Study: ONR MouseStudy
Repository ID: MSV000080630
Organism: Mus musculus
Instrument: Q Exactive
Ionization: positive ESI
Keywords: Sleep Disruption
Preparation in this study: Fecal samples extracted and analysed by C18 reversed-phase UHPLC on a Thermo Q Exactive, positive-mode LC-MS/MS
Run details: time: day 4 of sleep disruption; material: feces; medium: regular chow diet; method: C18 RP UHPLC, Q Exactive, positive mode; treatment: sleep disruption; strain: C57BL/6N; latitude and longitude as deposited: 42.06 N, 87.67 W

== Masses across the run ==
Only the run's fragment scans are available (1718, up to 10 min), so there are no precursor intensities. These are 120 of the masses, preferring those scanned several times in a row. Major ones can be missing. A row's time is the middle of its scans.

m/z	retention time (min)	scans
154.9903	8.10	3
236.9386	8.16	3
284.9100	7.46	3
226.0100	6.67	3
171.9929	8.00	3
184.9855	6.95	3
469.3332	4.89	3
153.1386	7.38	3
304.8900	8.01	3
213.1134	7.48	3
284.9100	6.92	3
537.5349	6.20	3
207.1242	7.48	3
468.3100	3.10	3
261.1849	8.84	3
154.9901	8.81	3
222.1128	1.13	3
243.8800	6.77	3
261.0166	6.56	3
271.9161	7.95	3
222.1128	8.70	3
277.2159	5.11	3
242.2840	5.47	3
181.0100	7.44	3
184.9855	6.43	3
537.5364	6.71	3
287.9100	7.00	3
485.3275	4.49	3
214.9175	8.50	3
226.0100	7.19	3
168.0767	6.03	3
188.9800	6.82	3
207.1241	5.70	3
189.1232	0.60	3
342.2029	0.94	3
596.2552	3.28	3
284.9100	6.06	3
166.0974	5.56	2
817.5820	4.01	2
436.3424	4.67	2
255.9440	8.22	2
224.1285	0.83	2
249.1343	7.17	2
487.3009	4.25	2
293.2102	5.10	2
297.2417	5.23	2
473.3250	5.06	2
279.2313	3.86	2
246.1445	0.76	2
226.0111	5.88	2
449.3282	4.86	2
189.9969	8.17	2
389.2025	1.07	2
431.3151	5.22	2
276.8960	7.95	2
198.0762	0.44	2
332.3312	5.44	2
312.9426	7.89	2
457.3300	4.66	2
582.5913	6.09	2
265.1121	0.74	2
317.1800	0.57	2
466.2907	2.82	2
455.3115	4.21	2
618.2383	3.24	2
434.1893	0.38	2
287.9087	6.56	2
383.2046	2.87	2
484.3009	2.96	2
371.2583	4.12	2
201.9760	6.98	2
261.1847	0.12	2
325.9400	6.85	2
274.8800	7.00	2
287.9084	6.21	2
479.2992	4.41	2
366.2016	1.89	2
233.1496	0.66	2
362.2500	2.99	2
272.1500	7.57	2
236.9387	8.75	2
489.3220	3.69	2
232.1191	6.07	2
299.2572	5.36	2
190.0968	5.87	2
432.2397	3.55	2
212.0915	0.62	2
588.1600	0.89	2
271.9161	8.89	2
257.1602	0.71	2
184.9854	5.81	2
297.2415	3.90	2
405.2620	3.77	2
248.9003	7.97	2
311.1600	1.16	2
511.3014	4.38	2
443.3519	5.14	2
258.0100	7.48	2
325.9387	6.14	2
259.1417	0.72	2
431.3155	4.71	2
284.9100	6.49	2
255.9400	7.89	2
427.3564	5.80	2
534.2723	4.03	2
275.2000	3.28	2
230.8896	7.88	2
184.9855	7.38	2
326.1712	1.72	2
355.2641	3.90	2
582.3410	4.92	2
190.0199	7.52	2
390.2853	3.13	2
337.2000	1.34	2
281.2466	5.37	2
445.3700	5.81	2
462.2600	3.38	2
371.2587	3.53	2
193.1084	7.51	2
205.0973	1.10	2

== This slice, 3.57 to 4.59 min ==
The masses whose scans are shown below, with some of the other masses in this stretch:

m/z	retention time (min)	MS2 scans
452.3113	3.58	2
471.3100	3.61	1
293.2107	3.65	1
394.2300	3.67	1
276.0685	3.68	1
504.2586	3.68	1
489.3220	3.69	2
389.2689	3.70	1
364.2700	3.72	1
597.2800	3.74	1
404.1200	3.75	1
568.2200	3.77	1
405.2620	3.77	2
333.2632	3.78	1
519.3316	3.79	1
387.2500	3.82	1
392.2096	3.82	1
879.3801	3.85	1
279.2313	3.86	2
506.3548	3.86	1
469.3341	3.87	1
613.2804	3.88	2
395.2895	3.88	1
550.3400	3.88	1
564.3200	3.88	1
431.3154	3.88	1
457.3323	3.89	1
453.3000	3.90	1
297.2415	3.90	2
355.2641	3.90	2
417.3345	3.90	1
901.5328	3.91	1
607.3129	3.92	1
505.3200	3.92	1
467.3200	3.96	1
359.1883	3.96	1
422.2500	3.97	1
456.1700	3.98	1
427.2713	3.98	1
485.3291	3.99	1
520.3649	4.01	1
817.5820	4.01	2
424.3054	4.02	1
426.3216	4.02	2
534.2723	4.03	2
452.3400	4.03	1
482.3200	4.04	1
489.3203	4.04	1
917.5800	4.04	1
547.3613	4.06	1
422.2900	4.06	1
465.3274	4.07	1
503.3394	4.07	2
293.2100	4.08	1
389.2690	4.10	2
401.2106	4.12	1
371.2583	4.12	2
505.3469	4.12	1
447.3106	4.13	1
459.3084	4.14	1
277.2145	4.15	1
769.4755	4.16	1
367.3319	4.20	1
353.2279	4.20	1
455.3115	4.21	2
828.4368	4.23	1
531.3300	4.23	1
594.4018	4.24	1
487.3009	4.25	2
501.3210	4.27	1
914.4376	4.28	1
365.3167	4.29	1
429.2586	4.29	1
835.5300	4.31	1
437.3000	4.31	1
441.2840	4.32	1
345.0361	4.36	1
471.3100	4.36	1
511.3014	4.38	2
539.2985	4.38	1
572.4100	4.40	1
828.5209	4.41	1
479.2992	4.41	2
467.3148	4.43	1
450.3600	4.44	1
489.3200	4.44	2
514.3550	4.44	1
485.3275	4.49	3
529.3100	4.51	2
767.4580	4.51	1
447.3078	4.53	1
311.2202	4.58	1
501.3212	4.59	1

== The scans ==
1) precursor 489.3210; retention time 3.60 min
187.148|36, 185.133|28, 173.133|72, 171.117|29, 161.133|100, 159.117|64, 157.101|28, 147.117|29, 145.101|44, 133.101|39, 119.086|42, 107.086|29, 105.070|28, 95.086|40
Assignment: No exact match. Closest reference: Arjungenin, CC1(C)CCC2(C(=O)O)CCC3(C)C(=CCC4C5(C)CC(O)C(O)C(C)(CO)C5CCC43C)C2C1O ([M+H-H2O]+ 487.3418), shifted by +1.9793 (+O -CH2). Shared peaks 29, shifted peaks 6. Ion formula C29H45O6+. The link is tentative.
Peak assignments: 95.086 = C7H11+ | 105.070 = C8H9+ | 119.086 = C9H11+ | 133.101 = C10H13+ | 145.101 = C11H13+ | 147.117 = C11H15+ | 157.101 = C12H13+ | 159.117 = C12H15+ | 161.133 = C12H17+ | 171.117 = C13H15+ | 173.133 = C13H17+ | 185.133 = C14H17+ | 187.148 = C14H19+

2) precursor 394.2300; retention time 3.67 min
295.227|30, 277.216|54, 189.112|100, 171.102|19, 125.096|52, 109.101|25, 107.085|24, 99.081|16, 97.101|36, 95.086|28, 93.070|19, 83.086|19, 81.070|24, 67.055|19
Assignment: Small ions: 109.101 C8H13+, 107.085 C8H11+, 97.101 C7H13+, 95.086 C7H11+, 93.070 C7H9+, 83.086 C6H11+, 81.070 C6H9+, 67.055 C5H7+. No formula scored well. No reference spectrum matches.

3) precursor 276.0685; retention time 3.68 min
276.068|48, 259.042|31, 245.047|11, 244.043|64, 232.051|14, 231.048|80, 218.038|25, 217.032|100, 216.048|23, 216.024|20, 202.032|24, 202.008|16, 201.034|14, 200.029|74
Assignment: Ion formula C14H14NO3S+; adduct and structure open.
Peak assignments: 200.029 = C12H8OS+• | 202.008 = C11H6O2S+• | 216.024 = C12H8O2S+• | 216.048 = C12H10NOS+ loss of C2H4O2 | 217.032 = C12H9O2S+ loss of C2H5NO | 231.048 = C13H11O2S+ loss of CH3NO | 244.043 = C13H10NO2S+ loss of CH4O | 259.042 = C14H11O3S+ loss of NH3 | 276.068 = C14H14NO3S+ (precursor)

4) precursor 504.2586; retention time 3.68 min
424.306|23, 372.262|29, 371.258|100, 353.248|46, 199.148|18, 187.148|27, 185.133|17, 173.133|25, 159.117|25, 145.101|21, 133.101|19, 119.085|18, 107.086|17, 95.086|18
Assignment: Ion formula C24H42NO8S+; adduct and structure open.
Peak assignments: 95.086 = C7H11+ | 107.086 = C8H11+ | 119.085 = C9H11+ | 133.101 = C10H13+ | 145.101 = C11H13+ | 159.117 = C12H15+ | 173.133 = C13H17+ | 185.133 = C14H17+ | 187.148 = C14H19+ | 199.148 = C15H19+ | 424.306 = C24H42NO5+ loss of SO3

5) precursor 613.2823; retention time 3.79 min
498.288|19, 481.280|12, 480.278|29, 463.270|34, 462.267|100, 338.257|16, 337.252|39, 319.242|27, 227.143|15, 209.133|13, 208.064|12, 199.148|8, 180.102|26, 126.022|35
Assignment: Tentatively 3-Sulfocholyltaurine, CC(CCC(=O)NCCS(=O)(=O)O)C1CCC2C3C(O)CC4CC(OS(=O)(=O)O)CCC4(C)C3CC(O)C12C or a related isomer (C26H45NO10S2, [M+NH4]+). Class: Steroids and steroid derivatives.
Possible structures for C26H45NO10S2 [M+NH4]+ (probability): 3-Sulfocholyltaurine, CC(CCC(=O)NCCS(=O)(=O)O)C1CCC2C3C(O)CC4CC(OS(=O)(=O)O)CCC4(C)C3CC(O)C12C: 28% | CC(CCC(=O)NCCS(=O)(=O)O)C1CCC2C3C(OS(=O)(=O)O)CC4CC(O)CCC4(C)C3CC(O)C12C: 14% | CC(CCC(=O)NCCS(=O)(=O)O)C1CCC2C3C(O)CC4CC(O)CCC4(C)C3CC(OS(=O)(=O)O)C12C (in silico): 3% | none of these: 55%
Peak assignments: 126.022 = C2H8NO3S+ | 180.102 = C10H14NO2+ | 199.148 = C15H19+ | 208.064 = C7H14NO4S+ | 227.143 = C16H19O+ | 462.267 = C22H40NO9+ loss of C4H9NOS2 | 480.278 = C22H42NO10+ loss of C4H7NS2

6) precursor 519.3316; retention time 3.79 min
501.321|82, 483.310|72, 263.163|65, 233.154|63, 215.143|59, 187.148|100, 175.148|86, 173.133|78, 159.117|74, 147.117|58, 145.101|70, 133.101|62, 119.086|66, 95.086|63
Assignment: Ion formula probably C30H47O7+.
Peak assignments: 95.086 = C7H11+ | 119.086 = C9H11+ | 133.101 = C10H13+ | 145.101 = C11H13+ | 147.117 = C11H15+ | 159.117 = C12H15+ | 173.133 = C13H17+ | 175.148 = C13H19+ | 187.148 = C14H19+ | 215.143 = C15H19O+ | 233.154 = C15H21O2+ | 263.163 = C16H23O3+ | 483.310 = C30H43O5+ loss of 2 H2O | 501.321 = C30H45O6+ loss of H2O

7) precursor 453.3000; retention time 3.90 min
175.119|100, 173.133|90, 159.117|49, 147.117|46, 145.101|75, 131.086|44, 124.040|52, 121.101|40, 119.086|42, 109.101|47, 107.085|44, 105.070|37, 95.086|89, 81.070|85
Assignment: Small ions: 173.133 C13H17+, 159.117 C12H15+, 147.117 C11H15+, 145.101 C11H13+, 131.086 C10H11+, 119.086 C9H11+, 109.101 C8H13+, 107.085 C8H11+, 105.070 C8H9+, 95.086 C7H11+, 81.070 C6H9+. No formula scored well. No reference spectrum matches.

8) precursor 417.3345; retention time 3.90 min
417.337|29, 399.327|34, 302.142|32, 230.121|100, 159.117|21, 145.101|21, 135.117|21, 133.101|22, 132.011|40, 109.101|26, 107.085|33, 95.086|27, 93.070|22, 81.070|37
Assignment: Small ions: 159.117 C12H15+, 145.101 C11H13+, 135.117 C10H15+, 133.101 C10H13+, 109.101 C8H13+, 107.085 C8H11+, 95.086 C7H11+, 93.070 C7H9+, 81.070 C6H9+. No formula scored well. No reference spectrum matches.

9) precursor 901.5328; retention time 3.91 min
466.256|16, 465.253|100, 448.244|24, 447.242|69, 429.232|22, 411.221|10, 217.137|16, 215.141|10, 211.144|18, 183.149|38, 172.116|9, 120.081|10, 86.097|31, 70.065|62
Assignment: Small ions: 120.081 C8H10N+, 86.097 C5H12N+, 70.065 C4H8N+. Often a marker: 86.097 (leucine or isoleucine immonium), 70.065 (proline immonium); isomers are possible. No formula scored well. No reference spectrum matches.

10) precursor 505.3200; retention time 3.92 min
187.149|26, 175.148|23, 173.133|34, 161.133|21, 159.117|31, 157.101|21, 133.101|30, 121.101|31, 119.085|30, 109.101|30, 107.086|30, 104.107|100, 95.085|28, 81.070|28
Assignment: Small ions: 173.133 C13H17+, 161.133 C12H17+, 159.117 C12H15+, 157.101 C12H13+, 133.101 C10H13+, 119.085 C9H11+, 109.101 C8H13+, 107.086 C8H11+, 104.107 C5H14NO+, 95.085 C7H11+, 81.070 C6H9+. Often a marker: 104.107 (choline); isomers are possible. No formula scored well. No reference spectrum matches.

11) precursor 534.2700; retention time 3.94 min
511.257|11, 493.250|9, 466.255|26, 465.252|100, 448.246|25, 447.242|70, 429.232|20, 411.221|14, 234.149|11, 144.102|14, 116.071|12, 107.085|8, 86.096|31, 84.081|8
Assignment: Small ions: 116.071 C5H10NO2+, 107.085 C8H11+, 86.096 C5H12N+, 84.081 C5H10N+. Often a marker: 86.096 (leucine or isoleucine immonium); isomers are possible. No formula scored well. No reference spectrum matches.

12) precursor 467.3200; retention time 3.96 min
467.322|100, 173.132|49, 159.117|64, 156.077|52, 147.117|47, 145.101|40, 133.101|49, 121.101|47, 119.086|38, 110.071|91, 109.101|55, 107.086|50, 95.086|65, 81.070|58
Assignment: Small ions: 173.132 C13H17+, 159.117 C12H15+, 147.117 C11H15+, 145.101 C11H13+, 133.101 C10H13+, 119.086 C9H11+, 109.101 C8H13+, 107.086 C8H11+, 95.086 C7H11+, 81.070 C6H9+. No formula scored well. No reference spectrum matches.

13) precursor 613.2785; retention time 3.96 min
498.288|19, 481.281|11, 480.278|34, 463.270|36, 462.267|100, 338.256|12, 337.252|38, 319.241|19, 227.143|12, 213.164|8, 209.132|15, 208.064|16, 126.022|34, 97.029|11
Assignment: Tentatively 3-Sulfocholyltaurine, CC(CCC(=O)NCCS(=O)(=O)O)C1CCC2C3C(O)CC4CC(OS(=O)(=O)O)CCC4(C)C3CC(O)C12C or a related isomer (C26H45NO10S2, [M+NH4]+).
Possible structures for C26H45NO10S2 [M+NH4]+ (probability): 3-Sulfocholyltaurine, CC(CCC(=O)NCCS(=O)(=O)O)C1CCC2C3C(O)CC4CC(OS(=O)(=O)O)CCC4(C)C3CC(O)C12C: 28% | CC(CCC(=O)NCCS(=O)(=O)O)C1CCC2C3C(OS(=O)(=O)O)CC4CC(O)CCC4(C)C3CC(O)C12C: 14% | CC(CCC(=O)NCCS(=O)(=O)O)C1CCC2C3C(O)CC4CC(O)CCC4(C)C3CC(OS(=O)(=O)O)C12C (in silico): 3% | none of these: 55%
Peak assignments: 97.029 = C5H5O2+ | 126.022 = C2H8NO3S+ | 208.064 = C7H14NO4S+ | 213.164 = C16H21+ | 227.143 = C16H19O+ | 462.267 = C22H40NO9+ loss of C4H9NOS2 | 480.278 = C22H42NO10+ loss of C4H7NS2

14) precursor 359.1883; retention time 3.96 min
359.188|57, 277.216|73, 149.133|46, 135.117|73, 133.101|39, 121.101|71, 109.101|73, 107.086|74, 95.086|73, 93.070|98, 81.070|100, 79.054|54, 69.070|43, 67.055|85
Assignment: Small ions: 149.133 C11H17+, 135.117 C10H15+, 133.101 C10H13+, 109.101 C8H13+, 107.086 C8H11+, 95.086 C7H11+, 93.070 C7H9+, 81.070 C6H9+, 79.054 C6H7+, 69.070 C5H9+, 67.055 C5H7+. Candidate ion formulas, none certain: C18H31O5S+, score 0.26. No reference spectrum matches.

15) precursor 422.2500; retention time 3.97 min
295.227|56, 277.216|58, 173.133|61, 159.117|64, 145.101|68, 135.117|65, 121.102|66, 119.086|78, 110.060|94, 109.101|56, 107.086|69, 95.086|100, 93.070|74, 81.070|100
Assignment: Small ions: 173.133 C13H17+, 159.117 C12H15+, 145.101 C11H13+, 135.117 C10H15+, 119.086 C9H11+, 109.101 C8H13+, 107.086 C8H11+, 95.086 C7H11+, 93.070 C7H9+, 81.070 C6H9+. Candidate ion formulas, none certain: C18H36N3O8+, score 0.10. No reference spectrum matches.

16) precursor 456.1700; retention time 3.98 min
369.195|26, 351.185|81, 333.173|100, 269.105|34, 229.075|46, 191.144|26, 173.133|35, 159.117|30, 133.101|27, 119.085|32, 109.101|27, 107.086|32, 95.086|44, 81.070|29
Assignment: Small ions: 173.133 C13H17+, 159.117 C12H15+, 133.101 C10H13+, 119.085 C9H11+, 109.101 C8H13+, 107.086 C8H11+, 95.086 C7H11+, 81.070 C6H9+. No formula scored well. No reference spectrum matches.

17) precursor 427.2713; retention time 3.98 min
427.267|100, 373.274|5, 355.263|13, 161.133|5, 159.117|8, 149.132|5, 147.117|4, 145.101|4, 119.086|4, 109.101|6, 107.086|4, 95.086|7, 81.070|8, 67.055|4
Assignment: Small ions: 161.133 C12H17+, 159.117 C12H15+, 149.132 C11H17+, 147.117 C11H15+, 145.101 C11H13+, 119.086 C9H11+, 109.101 C8H13+, 107.086 C8H11+, 95.086 C7H11+, 81.070 C6H9+, 67.055 C5H7+. No formula scored well. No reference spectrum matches.

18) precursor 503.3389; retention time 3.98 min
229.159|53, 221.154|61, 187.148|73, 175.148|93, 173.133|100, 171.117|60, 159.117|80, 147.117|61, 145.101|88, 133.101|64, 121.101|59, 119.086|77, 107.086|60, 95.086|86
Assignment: Formula C30H46O6, ion [M+H]+. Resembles ilexgeninA (C12CC=C3C4C(C(=O)O)(CCC(C)C4(C)O)CCC3(C)C1(C)CCC1C2(C)CCC(O)C1(C)C(=O)O) but not peak for peak; possibly an isomer.
Peak assignments: 95.086 = C7H11+ | 107.086 = C8H11+ | 119.086 = C9H11+ | 133.101 = C10H13+ | 145.101 = C11H13+ | 147.117 = C11H15+ | 159.117 = C12H15+ | 171.117 = C13H15+ | 173.133 = C13H17+ | 175.148 = C13H19+ | 187.148 = C14H19+ | 221.154 = C14H21O2+

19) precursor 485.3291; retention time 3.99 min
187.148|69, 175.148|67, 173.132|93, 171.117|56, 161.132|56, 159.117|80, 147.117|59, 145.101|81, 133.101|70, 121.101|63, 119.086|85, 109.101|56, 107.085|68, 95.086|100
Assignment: Comes out with scan 18, and the two masses fit one molecule, C30H46O6, as [M+H]+ there and [M+H-H2O]+ here. That would make the ion C30H45O5+.
Peak assignments: 95.086 = C7H11+ | 107.085 = C8H11+ | 109.101 = C8H13+ | 119.086 = C9H11+ | 133.101 = C10H13+ | 145.101 = C11H13+ | 147.117 = C11H15+ | 159.117 = C12H15+ | 161.132 = C12H17+ | 171.117 = C13H15+ | 173.132 = C13H17+ | 175.148 = C13H19+ | 187.148 = C14H19+

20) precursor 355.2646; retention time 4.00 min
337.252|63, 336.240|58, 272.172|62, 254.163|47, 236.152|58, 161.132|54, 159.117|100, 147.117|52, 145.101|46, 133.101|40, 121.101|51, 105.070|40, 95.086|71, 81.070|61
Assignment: Ion C24H35O2+, likely [M+H-2H2O]+ of C24H38O4; structure open.
Possible structures for C24H38O4 [M+H-2H2O]+ (probability): CC(CCC(=O)O)C1CCC2C3C(O)CC4CCC=CC4(C)C3CC(O)C12C: 6% | Apocholic acid, CC(CCC(=O)O)C1CCC2=C3CCC4CC(O)CCC4(C)C3CC(O)C21C: 6% | none of these: 88%
Peak assignments: 81.070 = C6H9+ | 95.086 = C7H11+ | 105.070 = C8H9+ | 133.101 = C10H13+ | 145.101 = C11H13+ | 147.117 = C11H15+ | 159.117 = C12H15+ loss of C12H20O2 | 161.132 = C12H17+ loss of C12H18O2 | 337.252 = C24H33O+ loss of H2O

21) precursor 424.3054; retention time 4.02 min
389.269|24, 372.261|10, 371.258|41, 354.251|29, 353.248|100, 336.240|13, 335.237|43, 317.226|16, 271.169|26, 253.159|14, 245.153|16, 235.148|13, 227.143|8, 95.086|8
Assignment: [M+NH4]+ of C24H38O5; best candidate, uncertain: 7-Ketodeoxycholic acid, CC(CCC(=O)O)C1CCC2C3C(=O)CC4CC(O)CCC4(C)C3CC(O)C12C. Class: Steroids and steroid derivatives.
Possible structures for C24H38O5 [M+NH4]+ (probability): 7-Ketodeoxycholic acid, CC(CCC(=O)O)C1CCC2C3C(=O)CC4CC(O)CCC4(C)C3CC(O)C12C: 66% | none of these: 34%
Peak assignments: 95.086 = C7H11+ | 227.143 = C16H19O+ | 335.237 = C24H31O+ | 353.248 = C24H33O2+ | 371.258 = C24H35O3+ loss of 2 H2O + NH3 | 389.269 = C24H37O4+ loss of H2O + NH3

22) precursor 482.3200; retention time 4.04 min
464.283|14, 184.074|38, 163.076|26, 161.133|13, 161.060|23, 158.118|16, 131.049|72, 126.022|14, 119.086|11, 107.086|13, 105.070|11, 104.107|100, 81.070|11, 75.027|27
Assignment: Small ions: 161.133 C12H17+, 119.086 C9H11+, 107.086 C8H11+, 105.070 C8H9+, 104.107 C5H14NO+, 81.070 C6H9+. Often a marker: 104.107 (choline); isomers are possible. No formula scored well. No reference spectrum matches.

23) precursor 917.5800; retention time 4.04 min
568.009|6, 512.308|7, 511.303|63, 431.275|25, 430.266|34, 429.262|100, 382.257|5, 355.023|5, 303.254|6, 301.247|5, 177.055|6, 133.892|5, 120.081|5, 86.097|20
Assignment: Small ions: 120.081 C8H10N+, 86.097 C5H12N+. Often a marker: 86.097 (leucine or isoleucine immonium); isomers are possible. No formula scored well. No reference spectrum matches.

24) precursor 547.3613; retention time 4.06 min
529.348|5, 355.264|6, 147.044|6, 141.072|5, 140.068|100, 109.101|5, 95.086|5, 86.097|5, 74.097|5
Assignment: Ion formula probably C32H51O7+. A better scan would help confirm this. Much of the strong signal is not assigned to this ion.

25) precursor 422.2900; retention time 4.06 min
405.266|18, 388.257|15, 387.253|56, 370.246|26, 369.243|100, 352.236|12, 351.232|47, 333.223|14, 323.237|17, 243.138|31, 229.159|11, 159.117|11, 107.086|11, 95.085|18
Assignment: Tentatively 3a-7,12-diketo-cholanic-acid, CC(CCC(=O)O)C1CCC2C3C(=O)CC4CC(O)CCC4(C)C3CC(=O)C12C or a related isomer (C24H36O5, [M+NH4]+).
Possible structures for C24H36O5 [M+NH4]+ (probability): 3a-7,12-diketo-cholanic-acid, CC(CCC(=O)O)C1CCC2C3C(=O)CC4CC(O)CCC4(C)C3CC(=O)C12C: 45% | none of these: 55%
Peak assignments: 95.085 = C7H11+ | 107.086 = C8H11+ | 159.117 = C12H15+ | 229.159 = C16H21O+ loss of C8H19NO4 | 323.237 = C23H31O+ | 333.223 = C24H29O+ | 351.232 = C24H31O2+ | 369.243 = C24H33O3+ loss of 2 H2O + NH3 | 387.253 = C24H35O4+ loss of H2O + NH3 | 405.266 = C24H37O5+ loss of NH3

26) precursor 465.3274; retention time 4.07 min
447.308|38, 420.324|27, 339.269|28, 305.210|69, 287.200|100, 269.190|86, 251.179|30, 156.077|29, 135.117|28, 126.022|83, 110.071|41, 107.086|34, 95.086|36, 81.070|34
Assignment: Small ions: 135.117 C10H15+, 107.086 C8H11+, 95.086 C7H11+, 81.070 C6H9+. No formula scored well. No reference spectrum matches.

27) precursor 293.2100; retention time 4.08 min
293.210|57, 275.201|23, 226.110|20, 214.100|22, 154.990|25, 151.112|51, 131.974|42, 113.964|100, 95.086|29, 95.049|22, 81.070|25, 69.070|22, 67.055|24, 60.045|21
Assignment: Ion formula C18H29O3+; adduct and structure open.
Peak assignments: 67.055 = C5H7+ | 69.070 = C5H9+ | 81.070 = C6H9+ | 95.049 = C6H7O+ loss of C12H22O2 | 95.086 = C7H11+ loss of C11H18O3 | 151.112 = C10H15O+ loss of C8H14O2 | 275.201 = C18H27O2+ loss of H2O | 293.210 = C18H29O3+ (precursor)

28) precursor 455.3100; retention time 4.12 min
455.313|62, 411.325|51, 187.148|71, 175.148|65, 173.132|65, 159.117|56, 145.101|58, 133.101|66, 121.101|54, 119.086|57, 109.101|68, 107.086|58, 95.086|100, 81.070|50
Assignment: Ion formula probably C27H44NaO4+. This ion alone may not settle the call.
Peak assignments: 81.070 = C6H9+ | 95.086 = C7H11+ | 107.086 = C8H11+ | 109.101 = C8H13+ | 119.086 = C9H11+ | 133.101 = C10H13+ | 145.101 = C11H13+ | 159.117 = C12H15+ | 173.132 = C13H17+ | 175.148 = C13H19+ | 187.148 = C14H19+ | 411.325 = C26H44NaO2+ loss of CO2 | 455.313 = C27H44NaO4+ (precursor)

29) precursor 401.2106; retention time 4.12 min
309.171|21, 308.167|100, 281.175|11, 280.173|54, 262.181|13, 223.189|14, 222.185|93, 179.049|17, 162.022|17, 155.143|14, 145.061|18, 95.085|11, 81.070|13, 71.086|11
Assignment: Ion C19H33N2O5S+, likely [M+H]+ of C19H32N2O5S; structure open.
Peak assignments: 71.086 = C5H11+ | 81.070 = C6H9+ | 95.085 = C7H11+ | 145.061 = C5H9N2O3+ | 155.143 = C10H19O+ | 162.022 = C5H8NO3S+ | 222.185 = C14H24NO+ loss of C5H9NO4S | 262.181 = C16H24NO2+ loss of C3H9NO3S | 280.173 = C16H26NOS+ loss of C3H7NO4 | 308.167 = C17H26NO2S+ loss of C2H7NO3

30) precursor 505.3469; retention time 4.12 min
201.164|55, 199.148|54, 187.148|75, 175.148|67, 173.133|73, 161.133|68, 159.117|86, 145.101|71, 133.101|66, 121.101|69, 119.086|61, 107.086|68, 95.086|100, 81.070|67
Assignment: Small ions: 173.133 C13H17+, 161.133 C12H17+, 159.117 C12H15+, 145.101 C11H13+, 133.101 C10H13+, 119.086 C9H11+, 107.086 C8H11+, 95.086 C7H11+, 81.070 C6H9+. Candidate ion formulas, none certain: C37H45O+, score 0.14; C25H49N2O8+, score 0.08. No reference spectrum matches.

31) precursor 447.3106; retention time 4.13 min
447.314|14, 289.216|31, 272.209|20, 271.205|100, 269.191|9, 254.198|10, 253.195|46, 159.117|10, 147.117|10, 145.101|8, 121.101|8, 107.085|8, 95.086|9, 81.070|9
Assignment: Ion C27H43O5+, likely [M+H]+ of C27H42O5; structure open.
Peak assignments: 81.070 = C6H9+ | 95.086 = C7H11+ | 107.085 = C8H11+ | 145.101 = C11H13+ | 147.117 = C11H15+ | 159.117 = C12H15+ | 253.195 = C19H25+ loss of C8H18O5 | 269.191 = C19H25O+ loss of C8H18O4 | 271.205 = C19H27O+ loss of C8H16O4 | 289.216 = C19H29O2+ loss of C8H14O3 | 447.314 = C27H43O5+ (precursor)

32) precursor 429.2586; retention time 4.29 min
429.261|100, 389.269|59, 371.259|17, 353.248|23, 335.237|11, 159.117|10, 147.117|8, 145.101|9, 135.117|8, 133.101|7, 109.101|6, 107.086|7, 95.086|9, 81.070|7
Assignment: Tentatively CC(CCC(=O)O)C1CCC2C3C(=O)C(O)C4CC(O)CCC4(C)C3CCC12C or a related isomer (C24H38O5, [M+Na]+). Class: Steroids and steroid derivatives.
Peak assignments: 81.070 = C6H9+ | 95.086 = C7H11+ | 107.086 = C8H11+ | 109.101 = C8H13+ | 133.101 = C10H13+ | 135.117 = C10H15+ | 145.101 = C11H13+ | 147.117 = C11H15+ | 159.117 = C12H15+ | 353.248 = C24H33O2+ | 371.259 = C24H35O3+ | 429.261 = C24H38NaO5+ (precursor)

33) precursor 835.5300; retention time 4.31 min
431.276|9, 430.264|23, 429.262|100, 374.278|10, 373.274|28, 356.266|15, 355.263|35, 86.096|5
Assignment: Comes out with scan 32, and the two masses fit one molecule, C24H38O5, as [M+Na]+ there and [2M+Na]+ here. The ion is then C48H76NaO10+.
Peak assignments: 355.263 = C24H35O2+ | 373.274 = C24H37O3+

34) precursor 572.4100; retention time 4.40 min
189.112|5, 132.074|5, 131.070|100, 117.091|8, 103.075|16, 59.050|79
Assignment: Small ions: 59.050 C3H7O+. Candidate ion formulas, none certain: C38H54NO3+, score 0.41. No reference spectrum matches.

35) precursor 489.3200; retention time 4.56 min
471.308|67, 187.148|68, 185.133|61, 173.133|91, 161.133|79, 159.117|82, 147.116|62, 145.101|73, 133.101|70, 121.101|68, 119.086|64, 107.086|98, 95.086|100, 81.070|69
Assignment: Mass differences fit H2O to 471.308. Small ions: 173.133 C13H17+, 161.133 C12H17+, 159.117 C12H15+, 147.116 C11H15+, 145.101 C11H13+, 133.101 C10H13+, 119.086 C9H11+, 107.086 C8H11+, 95.086 C7H11+, 81.070 C6H9+. No formula scored well. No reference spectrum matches.

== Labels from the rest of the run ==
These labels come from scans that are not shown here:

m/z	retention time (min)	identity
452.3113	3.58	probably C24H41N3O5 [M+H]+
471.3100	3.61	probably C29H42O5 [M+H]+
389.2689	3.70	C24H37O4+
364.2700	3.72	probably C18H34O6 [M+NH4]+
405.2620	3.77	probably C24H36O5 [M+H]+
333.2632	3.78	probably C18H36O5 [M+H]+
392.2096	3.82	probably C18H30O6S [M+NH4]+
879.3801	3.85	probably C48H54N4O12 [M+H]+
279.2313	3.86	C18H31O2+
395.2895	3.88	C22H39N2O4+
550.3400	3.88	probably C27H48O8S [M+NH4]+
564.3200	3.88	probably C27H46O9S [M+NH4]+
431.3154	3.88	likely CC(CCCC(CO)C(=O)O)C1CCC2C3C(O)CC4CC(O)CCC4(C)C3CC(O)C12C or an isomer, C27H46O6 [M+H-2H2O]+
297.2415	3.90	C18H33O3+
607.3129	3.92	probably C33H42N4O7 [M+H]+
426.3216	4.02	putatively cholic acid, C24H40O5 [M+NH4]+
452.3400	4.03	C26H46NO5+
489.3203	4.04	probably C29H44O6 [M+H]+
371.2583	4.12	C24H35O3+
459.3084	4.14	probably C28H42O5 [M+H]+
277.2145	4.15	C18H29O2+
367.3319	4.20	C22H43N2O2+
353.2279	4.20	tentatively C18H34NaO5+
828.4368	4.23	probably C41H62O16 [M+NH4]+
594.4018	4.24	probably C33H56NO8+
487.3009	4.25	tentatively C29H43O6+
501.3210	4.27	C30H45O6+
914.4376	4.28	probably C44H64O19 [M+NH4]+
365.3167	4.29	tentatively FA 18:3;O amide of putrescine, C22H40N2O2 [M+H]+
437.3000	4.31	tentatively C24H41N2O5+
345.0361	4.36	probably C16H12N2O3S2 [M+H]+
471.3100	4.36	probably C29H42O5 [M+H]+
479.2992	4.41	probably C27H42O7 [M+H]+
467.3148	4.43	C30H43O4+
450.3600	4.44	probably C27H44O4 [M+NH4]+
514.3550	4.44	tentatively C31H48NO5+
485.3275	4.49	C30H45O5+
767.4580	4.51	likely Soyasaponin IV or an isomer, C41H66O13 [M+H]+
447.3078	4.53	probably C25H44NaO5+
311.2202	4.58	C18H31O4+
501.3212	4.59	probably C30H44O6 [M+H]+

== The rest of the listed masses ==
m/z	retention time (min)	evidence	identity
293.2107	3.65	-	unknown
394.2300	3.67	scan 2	unknown
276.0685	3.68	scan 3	C14H14NO3S+
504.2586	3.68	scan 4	C24H42NO8S+
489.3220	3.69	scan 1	C29H45O6+
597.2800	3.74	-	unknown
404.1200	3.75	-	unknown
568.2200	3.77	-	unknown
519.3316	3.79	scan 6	tentatively C30H47O7+
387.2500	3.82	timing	probably [M+H-H2O]+ of the molecule that gives 405.2620 (C24H36O5)
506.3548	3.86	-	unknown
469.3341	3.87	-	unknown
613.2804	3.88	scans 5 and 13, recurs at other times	tentatively 3-Sulfocholyltaurine or an isomer, C26H45NO10S2 [M+NH4]+ (perhaps background, or a peak's tail)
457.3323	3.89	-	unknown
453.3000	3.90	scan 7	unknown
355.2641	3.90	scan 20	probably C24H38O4 [M+H-2H2O]+
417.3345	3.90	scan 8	unknown
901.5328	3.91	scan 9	unknown
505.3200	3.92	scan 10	unknown
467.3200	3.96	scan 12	unknown
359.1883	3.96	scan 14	unknown
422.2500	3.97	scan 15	unknown
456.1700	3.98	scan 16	unknown
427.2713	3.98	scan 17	unknown
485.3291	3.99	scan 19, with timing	probably [M+H-H2O]+ of the molecule that gives 503.3394 (tentatively ilexgeninA or an isomer)
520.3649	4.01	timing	probably [M+NH4]+ of the molecule that gives 503.3394 (tentatively ilexgeninA or an isomer)
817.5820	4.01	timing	probably [2M+H]+ of the molecule that gives 426.3216 (putatively cholic acid)
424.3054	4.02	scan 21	tentatively 7-Ketodeoxycholic acid, C24H38O5 [M+NH4]+
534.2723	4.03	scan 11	unknown
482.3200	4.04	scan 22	unknown
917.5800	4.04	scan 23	unknown
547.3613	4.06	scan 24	tentatively C32H51O7+ (the spectrum may be mixed)
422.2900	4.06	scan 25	tentatively 3a-7,12-diketo-cholanic-acid or an isomer, C24H36O5 [M+NH4]+
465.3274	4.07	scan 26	unknown
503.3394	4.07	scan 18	tentatively ilexgeninA or an isomer, C30H46O6 [M+H]+
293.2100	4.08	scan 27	C18H29O3+
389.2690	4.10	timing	probably [M+H-H2O]+ of the molecule that gives 424.3054 (tentatively 7-Ketodeoxycholic acid)
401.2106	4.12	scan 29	probably C19H32N2O5S [M+H]+
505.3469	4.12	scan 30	unknown
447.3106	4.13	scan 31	probably C27H42O5 [M+H]+
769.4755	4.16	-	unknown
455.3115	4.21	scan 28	tentatively C27H44NaO4+
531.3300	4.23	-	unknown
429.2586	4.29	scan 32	tentatively CC(CCC(=O)O)C1CCC2C3C(=O)C(O)C4CC(O)CCC4(C)C3CCC12C or an isomer, C24H38O5 [M+Na]+
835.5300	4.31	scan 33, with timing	probably [2M+Na]+ of the molecule that gives 429.2586 (C24H38O5)
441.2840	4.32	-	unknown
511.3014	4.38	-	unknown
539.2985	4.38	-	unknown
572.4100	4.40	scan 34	unknown
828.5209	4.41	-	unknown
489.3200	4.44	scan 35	unknown
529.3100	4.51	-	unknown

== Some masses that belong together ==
- At 3.77 min, 2 masses probably come from one molecule, C24H36O5: 405.2620 [M+H]+ and 387.2500 [M+H-H2O]+.
- At 4.02 min, 2 masses probably come from one molecule, tentatively 7-Ketodeoxycholic acid (C24H38O5): 424.3054 [M+NH4]+ and 389.2690 [M+H-H2O]+.
- At 4.02 min, 2 masses probably come from one molecule, putatively cholic acid (C24H40O5): 426.3216 [M+NH4]+ and 817.5820 [2M+H]+.
- At 4.07 min, 3 masses probably come from one molecule, tentatively ilexgeninA or an isomer (C30H46O6): 503.3394 [M+H]+, 520.3649 [M+NH4]+ and 485.3291 [M+H-H2O]+.
- At 4.29 min, 2 masses probably come from one molecule, tentatively CC(CCC(=O)O)C1CCC2C3C(=O)C(O)C4CC(O)CCC4(C)C3CCC12C or an isomer (C24H38O5): 429.2586 [M+Na]+ and 835.5300 [2M+Na]+.